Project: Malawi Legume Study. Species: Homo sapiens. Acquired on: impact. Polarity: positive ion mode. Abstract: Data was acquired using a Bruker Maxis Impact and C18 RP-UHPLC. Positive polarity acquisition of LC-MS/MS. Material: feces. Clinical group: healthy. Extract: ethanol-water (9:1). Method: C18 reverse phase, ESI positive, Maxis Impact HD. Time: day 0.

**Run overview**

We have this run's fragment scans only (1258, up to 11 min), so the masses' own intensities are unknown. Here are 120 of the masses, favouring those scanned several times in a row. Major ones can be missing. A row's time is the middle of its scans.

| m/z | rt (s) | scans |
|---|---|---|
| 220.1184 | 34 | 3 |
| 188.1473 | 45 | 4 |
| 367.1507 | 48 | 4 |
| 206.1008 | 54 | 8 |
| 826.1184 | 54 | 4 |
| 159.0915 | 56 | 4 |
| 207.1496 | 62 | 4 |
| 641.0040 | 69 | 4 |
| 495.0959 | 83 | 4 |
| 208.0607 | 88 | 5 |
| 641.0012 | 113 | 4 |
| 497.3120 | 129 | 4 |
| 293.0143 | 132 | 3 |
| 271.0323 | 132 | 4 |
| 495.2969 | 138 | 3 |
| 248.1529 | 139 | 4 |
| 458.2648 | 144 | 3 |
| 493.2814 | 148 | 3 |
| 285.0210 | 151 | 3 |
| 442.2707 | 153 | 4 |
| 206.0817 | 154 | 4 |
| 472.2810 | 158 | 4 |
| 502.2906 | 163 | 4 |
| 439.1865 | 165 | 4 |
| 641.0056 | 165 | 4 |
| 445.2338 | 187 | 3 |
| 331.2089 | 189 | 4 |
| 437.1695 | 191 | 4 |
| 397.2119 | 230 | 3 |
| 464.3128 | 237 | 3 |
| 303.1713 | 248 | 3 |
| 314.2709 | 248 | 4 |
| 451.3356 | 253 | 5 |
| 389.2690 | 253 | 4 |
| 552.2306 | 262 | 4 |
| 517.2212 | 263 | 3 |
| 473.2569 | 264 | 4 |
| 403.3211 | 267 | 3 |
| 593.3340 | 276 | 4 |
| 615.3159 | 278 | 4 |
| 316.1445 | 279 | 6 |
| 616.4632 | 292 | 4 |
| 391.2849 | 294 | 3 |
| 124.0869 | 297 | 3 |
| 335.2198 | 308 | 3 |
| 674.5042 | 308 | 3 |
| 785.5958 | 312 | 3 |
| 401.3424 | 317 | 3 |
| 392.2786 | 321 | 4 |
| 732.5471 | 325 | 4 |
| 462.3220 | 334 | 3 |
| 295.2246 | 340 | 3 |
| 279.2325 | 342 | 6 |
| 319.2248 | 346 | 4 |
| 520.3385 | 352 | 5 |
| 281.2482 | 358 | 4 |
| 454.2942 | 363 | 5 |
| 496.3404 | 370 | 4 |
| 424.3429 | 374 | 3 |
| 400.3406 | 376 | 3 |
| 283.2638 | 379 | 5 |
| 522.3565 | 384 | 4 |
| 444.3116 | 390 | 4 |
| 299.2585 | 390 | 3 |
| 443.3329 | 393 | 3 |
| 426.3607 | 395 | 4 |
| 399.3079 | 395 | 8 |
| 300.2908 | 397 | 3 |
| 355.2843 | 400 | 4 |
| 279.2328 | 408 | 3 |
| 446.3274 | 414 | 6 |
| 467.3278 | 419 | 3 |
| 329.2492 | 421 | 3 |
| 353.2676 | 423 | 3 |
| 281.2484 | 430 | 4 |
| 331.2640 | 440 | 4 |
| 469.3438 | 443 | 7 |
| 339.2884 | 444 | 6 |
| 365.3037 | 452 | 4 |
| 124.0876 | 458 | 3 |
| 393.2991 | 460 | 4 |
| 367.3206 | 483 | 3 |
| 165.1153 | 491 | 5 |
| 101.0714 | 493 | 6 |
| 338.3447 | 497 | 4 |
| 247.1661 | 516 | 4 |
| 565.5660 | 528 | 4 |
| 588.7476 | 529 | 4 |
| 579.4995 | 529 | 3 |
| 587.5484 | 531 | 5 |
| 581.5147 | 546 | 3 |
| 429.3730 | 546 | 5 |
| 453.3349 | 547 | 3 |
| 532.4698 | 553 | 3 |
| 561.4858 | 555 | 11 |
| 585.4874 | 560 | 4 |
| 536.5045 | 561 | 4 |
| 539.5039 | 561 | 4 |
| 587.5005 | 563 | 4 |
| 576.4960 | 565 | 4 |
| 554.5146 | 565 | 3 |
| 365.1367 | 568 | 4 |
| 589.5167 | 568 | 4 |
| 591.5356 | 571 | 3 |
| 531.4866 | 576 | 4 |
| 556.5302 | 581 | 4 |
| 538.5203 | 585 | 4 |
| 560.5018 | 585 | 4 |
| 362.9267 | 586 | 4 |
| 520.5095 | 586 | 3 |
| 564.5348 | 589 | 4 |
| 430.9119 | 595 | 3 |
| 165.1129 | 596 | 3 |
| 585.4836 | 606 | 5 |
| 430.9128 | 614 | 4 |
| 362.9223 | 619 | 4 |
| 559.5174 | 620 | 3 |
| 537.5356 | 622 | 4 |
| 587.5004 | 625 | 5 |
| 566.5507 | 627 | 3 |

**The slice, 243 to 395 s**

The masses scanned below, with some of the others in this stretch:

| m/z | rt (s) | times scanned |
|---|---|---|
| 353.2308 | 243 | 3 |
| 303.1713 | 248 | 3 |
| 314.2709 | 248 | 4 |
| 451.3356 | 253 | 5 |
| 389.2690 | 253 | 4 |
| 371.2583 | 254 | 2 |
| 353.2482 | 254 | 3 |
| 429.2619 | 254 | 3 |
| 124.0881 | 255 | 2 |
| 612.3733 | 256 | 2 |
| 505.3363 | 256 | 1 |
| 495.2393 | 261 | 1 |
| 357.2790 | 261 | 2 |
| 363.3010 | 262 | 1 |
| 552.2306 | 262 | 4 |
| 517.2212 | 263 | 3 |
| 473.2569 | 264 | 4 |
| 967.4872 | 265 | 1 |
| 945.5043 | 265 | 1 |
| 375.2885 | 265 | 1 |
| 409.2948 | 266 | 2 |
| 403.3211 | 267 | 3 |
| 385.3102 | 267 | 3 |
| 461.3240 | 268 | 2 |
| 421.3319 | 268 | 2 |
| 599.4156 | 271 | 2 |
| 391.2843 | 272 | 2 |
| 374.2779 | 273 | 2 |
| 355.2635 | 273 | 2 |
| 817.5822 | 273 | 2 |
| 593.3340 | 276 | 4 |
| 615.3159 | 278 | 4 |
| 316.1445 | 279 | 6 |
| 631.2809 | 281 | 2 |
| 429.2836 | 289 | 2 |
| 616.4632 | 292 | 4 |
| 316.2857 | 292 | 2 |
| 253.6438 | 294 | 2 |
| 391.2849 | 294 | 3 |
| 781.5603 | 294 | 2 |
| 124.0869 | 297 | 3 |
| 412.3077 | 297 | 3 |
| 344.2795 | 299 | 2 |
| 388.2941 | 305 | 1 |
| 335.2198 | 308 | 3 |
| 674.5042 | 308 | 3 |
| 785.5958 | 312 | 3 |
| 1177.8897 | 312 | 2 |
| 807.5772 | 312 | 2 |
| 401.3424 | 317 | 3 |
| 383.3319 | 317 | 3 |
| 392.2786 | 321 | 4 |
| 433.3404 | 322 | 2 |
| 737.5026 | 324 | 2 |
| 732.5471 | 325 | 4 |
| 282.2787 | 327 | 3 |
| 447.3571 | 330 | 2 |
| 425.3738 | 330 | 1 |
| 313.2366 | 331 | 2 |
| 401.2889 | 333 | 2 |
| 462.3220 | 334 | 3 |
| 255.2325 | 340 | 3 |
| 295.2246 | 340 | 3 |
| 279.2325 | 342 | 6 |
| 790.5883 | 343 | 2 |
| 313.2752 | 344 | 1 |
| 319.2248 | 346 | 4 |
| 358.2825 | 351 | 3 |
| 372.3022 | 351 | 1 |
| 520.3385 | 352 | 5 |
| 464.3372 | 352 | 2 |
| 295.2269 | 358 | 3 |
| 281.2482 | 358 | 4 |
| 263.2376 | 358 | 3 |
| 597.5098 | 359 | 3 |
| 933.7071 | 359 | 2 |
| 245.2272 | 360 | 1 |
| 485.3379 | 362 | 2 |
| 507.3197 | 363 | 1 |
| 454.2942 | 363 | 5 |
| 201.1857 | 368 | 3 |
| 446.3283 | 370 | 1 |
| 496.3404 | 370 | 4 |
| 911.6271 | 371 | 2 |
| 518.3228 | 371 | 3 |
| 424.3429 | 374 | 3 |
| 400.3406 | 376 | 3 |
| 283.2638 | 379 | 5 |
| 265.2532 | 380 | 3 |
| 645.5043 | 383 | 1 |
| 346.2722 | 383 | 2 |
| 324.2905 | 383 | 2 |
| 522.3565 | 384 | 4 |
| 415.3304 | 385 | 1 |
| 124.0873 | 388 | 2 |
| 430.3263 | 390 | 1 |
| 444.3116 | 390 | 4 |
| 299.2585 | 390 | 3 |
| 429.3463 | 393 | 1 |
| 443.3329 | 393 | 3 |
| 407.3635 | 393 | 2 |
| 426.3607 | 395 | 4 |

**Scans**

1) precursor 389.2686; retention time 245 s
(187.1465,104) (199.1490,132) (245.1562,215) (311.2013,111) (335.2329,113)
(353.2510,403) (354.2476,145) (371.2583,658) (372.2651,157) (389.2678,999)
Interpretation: Composition C24H37O4+; not identified further.

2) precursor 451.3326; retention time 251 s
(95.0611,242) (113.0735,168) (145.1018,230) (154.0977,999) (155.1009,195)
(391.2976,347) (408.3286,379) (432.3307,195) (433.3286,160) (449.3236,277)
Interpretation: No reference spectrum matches. No formula scored well. Mass differences fit HNCO to 408.3286. By mass alone: 145.1018 C11H13+, 95.0611 C5H7N2+.

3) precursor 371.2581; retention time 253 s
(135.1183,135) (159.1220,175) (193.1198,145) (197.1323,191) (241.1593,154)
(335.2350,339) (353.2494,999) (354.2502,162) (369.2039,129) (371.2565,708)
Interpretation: Composition C24H35O3+; not identified further. May be an in-source fragment.

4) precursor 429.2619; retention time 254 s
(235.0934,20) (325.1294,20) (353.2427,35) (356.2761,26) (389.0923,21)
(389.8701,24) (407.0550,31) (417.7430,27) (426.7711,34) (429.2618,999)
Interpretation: Ion formula probably C24H38NaO5+. A better scan would help confirm this.

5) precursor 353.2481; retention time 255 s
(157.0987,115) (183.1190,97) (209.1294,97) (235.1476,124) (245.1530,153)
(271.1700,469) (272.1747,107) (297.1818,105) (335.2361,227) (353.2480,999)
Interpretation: Composition C24H33O2+; not identified further. A better scan would help confirm this.

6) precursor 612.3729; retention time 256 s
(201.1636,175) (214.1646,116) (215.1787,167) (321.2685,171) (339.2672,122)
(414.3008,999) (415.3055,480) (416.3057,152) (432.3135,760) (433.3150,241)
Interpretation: Ion formula probably C32H54NO10+. Confidence 0.58.

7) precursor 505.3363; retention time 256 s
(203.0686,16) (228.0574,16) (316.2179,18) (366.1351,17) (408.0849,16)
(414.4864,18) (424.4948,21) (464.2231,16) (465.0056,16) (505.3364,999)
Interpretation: Ion formula probably C24H50NaO9+. Another ion of the same compound would help confirm this.

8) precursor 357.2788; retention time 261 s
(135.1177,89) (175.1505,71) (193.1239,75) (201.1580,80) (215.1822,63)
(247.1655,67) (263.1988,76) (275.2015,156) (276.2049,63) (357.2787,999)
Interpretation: Composition C24H37O2+; not identified further. May be an in-source fragment.

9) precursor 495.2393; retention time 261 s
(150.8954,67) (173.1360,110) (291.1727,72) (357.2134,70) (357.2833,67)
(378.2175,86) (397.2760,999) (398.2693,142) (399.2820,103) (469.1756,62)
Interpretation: Ion formula probably C24H40NaO7S+. Some main peaks are unassigned, so the spectrum may be mixed.

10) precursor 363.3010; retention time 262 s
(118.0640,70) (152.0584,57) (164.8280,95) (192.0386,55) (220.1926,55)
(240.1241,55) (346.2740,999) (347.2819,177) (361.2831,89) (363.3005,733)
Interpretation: Ion C22H39N2O2+, likely [M+H]+ of C22H38N2O2; structure open. Confidence 0.77.

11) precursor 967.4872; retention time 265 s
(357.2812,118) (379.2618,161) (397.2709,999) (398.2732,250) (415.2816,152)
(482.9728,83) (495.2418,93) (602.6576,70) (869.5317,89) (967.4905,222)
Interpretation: Ion formula probably C48H80NaO14S2+. Confidence 0.84.

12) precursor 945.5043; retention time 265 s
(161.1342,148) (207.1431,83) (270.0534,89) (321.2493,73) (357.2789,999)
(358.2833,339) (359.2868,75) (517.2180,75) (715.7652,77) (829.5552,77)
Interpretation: Composition C48H81O14S2+; not identified further. A better scan would help confirm this. Confidence 0.90.

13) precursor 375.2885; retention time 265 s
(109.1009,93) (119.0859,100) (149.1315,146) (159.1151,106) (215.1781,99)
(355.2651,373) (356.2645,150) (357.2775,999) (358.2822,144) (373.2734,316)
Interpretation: Composition C24H39O3+; not identified further. A better scan would help confirm this.

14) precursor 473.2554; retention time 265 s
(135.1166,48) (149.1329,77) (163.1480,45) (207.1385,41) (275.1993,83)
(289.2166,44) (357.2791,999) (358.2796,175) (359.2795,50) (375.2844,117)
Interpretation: Composition C24H41O7S+; not identified further. A better scan would help confirm this.

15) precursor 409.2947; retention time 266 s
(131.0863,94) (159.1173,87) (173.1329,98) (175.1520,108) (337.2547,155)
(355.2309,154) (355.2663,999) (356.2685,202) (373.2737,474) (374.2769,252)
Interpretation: Ion C24H41O5+, likely [M+H]+ of C24H40O5; structure open.

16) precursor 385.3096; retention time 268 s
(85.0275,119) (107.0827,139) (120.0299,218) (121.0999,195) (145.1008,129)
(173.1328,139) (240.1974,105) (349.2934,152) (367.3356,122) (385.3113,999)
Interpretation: Ion formula probably C26H41O2+. A better scan would help confirm this.

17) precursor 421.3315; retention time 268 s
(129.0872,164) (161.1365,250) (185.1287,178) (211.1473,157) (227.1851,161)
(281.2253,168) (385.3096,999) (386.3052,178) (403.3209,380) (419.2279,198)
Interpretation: Composition C26H45O4+; not identified further. Some main peaks are unassigned, so the spectrum may be mixed.

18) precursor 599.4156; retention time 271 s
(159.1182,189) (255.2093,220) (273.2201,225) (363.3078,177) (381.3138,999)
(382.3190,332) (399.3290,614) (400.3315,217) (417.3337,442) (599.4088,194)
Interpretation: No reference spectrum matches. No formula scored well. By mass alone: 159.1182 C12H15+.

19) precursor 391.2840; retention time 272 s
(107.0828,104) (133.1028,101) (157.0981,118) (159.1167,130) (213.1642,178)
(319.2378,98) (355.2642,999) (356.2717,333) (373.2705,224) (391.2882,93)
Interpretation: Composition C24H39O4+; not identified further. Confidence 0.98. Class: Steroids and steroid derivatives. A better scan would help confirm this.

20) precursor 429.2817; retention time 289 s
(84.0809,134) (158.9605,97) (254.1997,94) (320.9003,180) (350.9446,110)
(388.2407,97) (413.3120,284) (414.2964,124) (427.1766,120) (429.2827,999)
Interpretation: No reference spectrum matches. No formula scored well. By mass alone: 84.0809 C5H10N+.

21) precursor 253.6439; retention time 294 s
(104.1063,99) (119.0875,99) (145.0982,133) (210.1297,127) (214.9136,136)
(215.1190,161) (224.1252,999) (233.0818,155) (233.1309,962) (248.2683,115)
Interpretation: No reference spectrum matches. No formula scored well.

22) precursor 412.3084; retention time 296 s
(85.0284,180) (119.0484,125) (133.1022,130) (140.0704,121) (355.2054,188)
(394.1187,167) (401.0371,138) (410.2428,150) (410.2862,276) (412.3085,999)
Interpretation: Ion formula probably C23H42NO5+. A better scan would help confirm this.

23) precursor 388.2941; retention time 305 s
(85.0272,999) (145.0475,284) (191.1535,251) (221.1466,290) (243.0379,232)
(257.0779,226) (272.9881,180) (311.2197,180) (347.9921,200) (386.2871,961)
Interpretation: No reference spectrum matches. No formula scored well.

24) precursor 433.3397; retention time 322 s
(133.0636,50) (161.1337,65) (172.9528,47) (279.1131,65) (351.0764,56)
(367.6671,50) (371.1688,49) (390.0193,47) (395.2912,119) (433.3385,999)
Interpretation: Ion formula probably C24H46N2NaO3+. Another ion of the same compound would help confirm this.

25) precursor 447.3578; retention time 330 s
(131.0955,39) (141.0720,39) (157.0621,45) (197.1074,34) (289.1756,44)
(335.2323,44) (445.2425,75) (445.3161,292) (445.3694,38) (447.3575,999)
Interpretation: Ion formula probably C25H48N2NaO3+. Another ion of the same compound would help confirm this.

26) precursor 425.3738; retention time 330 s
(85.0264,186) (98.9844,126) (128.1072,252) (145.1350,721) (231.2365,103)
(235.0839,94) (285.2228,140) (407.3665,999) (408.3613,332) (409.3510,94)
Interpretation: Composition C25H49N2O3+; not identified further. A better scan would help confirm this.

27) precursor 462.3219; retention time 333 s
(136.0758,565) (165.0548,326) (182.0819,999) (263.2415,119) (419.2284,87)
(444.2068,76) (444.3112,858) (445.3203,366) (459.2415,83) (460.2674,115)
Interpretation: Ion C27H44NO5+, likely [M+H]+ of C27H43NO5; structure open. Confidence 0.84. Class: Carboxylic acids and derivatives.

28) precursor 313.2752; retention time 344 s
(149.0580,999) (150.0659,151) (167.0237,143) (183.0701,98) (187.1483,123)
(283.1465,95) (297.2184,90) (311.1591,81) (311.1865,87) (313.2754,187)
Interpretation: Ion formula probably C19H37O3+. This spectrum alone may not be enough to confirm it. Some main peaks are unassigned, so the spectrum may be mixed.

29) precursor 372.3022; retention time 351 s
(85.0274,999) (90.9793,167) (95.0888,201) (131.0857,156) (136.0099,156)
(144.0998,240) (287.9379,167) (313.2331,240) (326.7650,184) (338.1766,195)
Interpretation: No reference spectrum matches. No formula scored well. By mass alone: 131.0857 C10H11+.

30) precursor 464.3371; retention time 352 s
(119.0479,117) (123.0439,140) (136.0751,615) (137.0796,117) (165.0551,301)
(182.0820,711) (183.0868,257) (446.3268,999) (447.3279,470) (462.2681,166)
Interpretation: Ion C27H46NO5+, likely [M+H]+ of C27H45NO5; structure open. Confidence 0.82. Class: Carboxylic acids and derivatives.
Ranked candidates for C27H45NO5 [M+H]+: CCCCCCCC(O)CCCCCCCCCC(=O)NC(Cc1ccc(O)cc1)C(=O)O (in silico): 0.09; CCCCCCCCCCCCCCCC(O)CC(=O)NC(Cc1ccc(O)cc1)C(=O)O (in silico): 0.08; none of these: 0.83

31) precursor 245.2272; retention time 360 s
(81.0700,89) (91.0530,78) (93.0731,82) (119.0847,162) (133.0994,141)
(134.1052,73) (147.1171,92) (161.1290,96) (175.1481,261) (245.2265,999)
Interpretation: Composition C18H29+; not identified further.

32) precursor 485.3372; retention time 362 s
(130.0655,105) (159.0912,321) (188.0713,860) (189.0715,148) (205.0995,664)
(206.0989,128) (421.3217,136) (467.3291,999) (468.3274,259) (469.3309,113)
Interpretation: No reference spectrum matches. No formula scored well. Mass differences fit H2O to 467.3291, CH2O2 + H2O to 421.3217. By mass alone: 159.0912 C10H11N2+, 130.0655 C9H8N+.

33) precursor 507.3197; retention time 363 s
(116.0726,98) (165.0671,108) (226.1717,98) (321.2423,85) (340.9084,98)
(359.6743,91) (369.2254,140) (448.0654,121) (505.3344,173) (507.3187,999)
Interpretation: Composition C29H44N2NaO4+; not identified further. Another ion of the same compound would help confirm this.

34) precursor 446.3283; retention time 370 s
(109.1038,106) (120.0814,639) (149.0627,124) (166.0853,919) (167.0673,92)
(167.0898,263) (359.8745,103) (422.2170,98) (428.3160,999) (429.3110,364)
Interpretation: Composition C27H44NO4+; not identified further.

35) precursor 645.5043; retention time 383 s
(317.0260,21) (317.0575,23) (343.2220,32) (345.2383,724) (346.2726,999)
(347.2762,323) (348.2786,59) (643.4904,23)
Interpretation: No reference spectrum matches. Tentative formulas, best first: C35H69N2O8+ 0.15.

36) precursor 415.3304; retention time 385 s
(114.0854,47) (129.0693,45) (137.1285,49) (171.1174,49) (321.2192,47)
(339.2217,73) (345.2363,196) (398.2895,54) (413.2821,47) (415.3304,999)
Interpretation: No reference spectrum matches. No formula scored well. By mass alone: 171.1174 C13H15+.

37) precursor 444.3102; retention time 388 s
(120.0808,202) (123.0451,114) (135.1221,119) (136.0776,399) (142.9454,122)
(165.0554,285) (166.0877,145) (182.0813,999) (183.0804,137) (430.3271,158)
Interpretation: Ion C27H42NO4+, likely [M+H]+ of C27H41NO4; structure open. Confidence 0.89. Class: Carboxylic acids and derivatives.

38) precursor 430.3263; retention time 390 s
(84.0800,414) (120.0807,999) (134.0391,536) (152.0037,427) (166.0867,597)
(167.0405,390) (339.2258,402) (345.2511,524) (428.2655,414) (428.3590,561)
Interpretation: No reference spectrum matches. No formula scored well. By mass alone: 120.0807 C8H10N+, 84.0800 C5H10N+.

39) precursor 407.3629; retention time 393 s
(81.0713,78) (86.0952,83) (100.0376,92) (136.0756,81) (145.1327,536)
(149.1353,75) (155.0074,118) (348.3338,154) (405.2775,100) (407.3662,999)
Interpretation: Ion formula probably C25H47N2O2+.

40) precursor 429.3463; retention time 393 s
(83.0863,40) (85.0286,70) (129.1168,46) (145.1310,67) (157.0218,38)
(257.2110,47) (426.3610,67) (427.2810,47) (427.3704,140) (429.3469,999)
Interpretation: Composition C25H46N2NaO2+; not identified further. Another ion of the same compound would help confirm this.

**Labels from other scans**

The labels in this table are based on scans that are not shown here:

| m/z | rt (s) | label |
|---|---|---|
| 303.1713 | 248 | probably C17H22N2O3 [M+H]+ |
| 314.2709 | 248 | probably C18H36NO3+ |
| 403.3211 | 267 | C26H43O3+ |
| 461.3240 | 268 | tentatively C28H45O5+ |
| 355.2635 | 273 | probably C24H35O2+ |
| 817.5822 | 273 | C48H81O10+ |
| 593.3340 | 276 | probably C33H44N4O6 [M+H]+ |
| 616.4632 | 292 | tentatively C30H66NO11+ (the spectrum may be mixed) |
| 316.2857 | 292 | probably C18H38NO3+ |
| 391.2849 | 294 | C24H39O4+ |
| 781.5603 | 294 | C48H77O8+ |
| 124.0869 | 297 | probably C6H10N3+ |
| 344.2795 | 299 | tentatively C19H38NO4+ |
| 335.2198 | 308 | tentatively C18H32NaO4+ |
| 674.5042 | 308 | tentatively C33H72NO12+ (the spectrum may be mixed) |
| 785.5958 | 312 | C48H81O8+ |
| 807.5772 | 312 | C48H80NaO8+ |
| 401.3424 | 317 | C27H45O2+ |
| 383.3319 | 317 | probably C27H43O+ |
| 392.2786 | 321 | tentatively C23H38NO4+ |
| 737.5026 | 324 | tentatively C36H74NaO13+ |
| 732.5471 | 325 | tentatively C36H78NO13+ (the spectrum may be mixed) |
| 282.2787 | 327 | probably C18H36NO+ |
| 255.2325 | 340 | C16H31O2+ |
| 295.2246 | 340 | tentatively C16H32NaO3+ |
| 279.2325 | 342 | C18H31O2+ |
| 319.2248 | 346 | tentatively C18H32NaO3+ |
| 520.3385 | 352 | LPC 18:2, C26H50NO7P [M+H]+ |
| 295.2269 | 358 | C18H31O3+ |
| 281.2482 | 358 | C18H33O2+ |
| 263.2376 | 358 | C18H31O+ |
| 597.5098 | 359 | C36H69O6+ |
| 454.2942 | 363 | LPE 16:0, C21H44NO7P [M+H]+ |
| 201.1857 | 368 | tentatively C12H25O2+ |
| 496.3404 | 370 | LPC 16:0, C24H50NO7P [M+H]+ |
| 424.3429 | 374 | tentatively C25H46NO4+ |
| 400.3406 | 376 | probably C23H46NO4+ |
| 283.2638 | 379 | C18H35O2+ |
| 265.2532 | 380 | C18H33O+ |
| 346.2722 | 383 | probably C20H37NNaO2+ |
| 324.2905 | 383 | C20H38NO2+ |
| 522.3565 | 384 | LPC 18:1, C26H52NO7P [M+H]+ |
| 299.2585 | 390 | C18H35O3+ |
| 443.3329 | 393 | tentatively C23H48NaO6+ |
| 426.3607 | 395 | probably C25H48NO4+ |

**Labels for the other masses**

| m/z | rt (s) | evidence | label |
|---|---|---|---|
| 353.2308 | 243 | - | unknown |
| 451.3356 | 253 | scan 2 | unknown |
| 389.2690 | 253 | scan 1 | probably C24H37O4+ |
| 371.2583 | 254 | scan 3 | probably C24H35O3+ |
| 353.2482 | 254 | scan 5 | probably C24H33O2+ |
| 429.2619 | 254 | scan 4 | tentatively C24H38NaO5+ |
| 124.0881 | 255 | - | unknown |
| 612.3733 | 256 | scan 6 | tentatively C32H54NO10+ |
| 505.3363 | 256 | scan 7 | tentatively C24H50NaO9+ |
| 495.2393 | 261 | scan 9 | tentatively C24H40NaO7S+ (the spectrum may be mixed) |
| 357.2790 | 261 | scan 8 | probably C24H37O2+ |
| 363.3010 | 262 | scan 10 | probably C22H38N2O2 [M+H]+ |
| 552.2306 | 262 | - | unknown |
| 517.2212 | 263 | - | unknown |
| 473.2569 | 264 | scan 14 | probably C24H41O7S+ |
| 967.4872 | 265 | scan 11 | tentatively C48H80NaO14S2+ |
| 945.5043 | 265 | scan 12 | probably C48H81O14S2+ |
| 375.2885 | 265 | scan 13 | probably C24H39O3+ |
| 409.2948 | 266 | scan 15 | probably C24H40O5 [M+H]+ |
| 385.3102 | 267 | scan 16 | tentatively C26H41O2+ |
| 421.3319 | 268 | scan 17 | probably C26H45O4+ (the spectrum may be mixed) |
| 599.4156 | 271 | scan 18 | unknown |
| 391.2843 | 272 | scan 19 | probably C24H39O4+ |
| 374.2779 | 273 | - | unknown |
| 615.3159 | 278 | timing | probably [M+Na]+ of the molecule that gives 593.3340 (C33H44N4O6) |
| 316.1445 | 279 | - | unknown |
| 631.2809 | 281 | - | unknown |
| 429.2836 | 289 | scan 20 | unknown |
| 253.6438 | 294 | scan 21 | unknown |
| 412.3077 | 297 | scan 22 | tentatively C23H42NO5+ |
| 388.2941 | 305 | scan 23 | unknown |
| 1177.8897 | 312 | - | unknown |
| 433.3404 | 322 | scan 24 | tentatively C24H46N2NaO3+ |
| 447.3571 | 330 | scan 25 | tentatively C25H48N2NaO3+ |
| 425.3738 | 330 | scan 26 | probably C25H49N2O3+ |
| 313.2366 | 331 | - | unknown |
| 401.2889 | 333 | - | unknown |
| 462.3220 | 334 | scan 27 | probably C27H43NO5 [M+H]+ |
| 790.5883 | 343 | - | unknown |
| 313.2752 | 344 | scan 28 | tentatively C19H37O3+ (the spectrum may be mixed) |
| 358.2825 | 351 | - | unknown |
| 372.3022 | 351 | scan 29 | unknown |
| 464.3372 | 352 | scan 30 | probably C27H45NO5 [M+H]+ |
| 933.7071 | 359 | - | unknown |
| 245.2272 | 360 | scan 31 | probably C18H29+ |
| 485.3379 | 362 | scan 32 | unknown |
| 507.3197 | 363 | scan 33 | probably C29H44N2NaO4+ |
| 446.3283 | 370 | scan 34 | probably C27H44NO4+ |
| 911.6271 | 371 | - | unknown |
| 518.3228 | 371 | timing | probably [M+Na]+ of the molecule that gives 496.3404 (LPC 16:0) |
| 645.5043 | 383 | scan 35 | unknown |
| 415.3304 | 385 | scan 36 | unknown |
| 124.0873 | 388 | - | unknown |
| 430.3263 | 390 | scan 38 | unknown |
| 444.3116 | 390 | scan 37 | probably C27H41NO4 [M+H]+ |
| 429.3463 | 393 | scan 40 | probably C25H46N2NaO2+ |
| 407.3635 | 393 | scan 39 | tentatively C25H47N2O2+ |

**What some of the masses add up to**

- At 276 s, 2 masses probably come from one molecule, C33H44N4O6: 593.3340 [M+H]+ and 615.3159 [M+Na]+.
- At 370 s, 2 masses probably come from one molecule, LPC 16:0 (C24H50NO7P): 496.3404 [M+H]+ and 518.3228 [M+Na]+.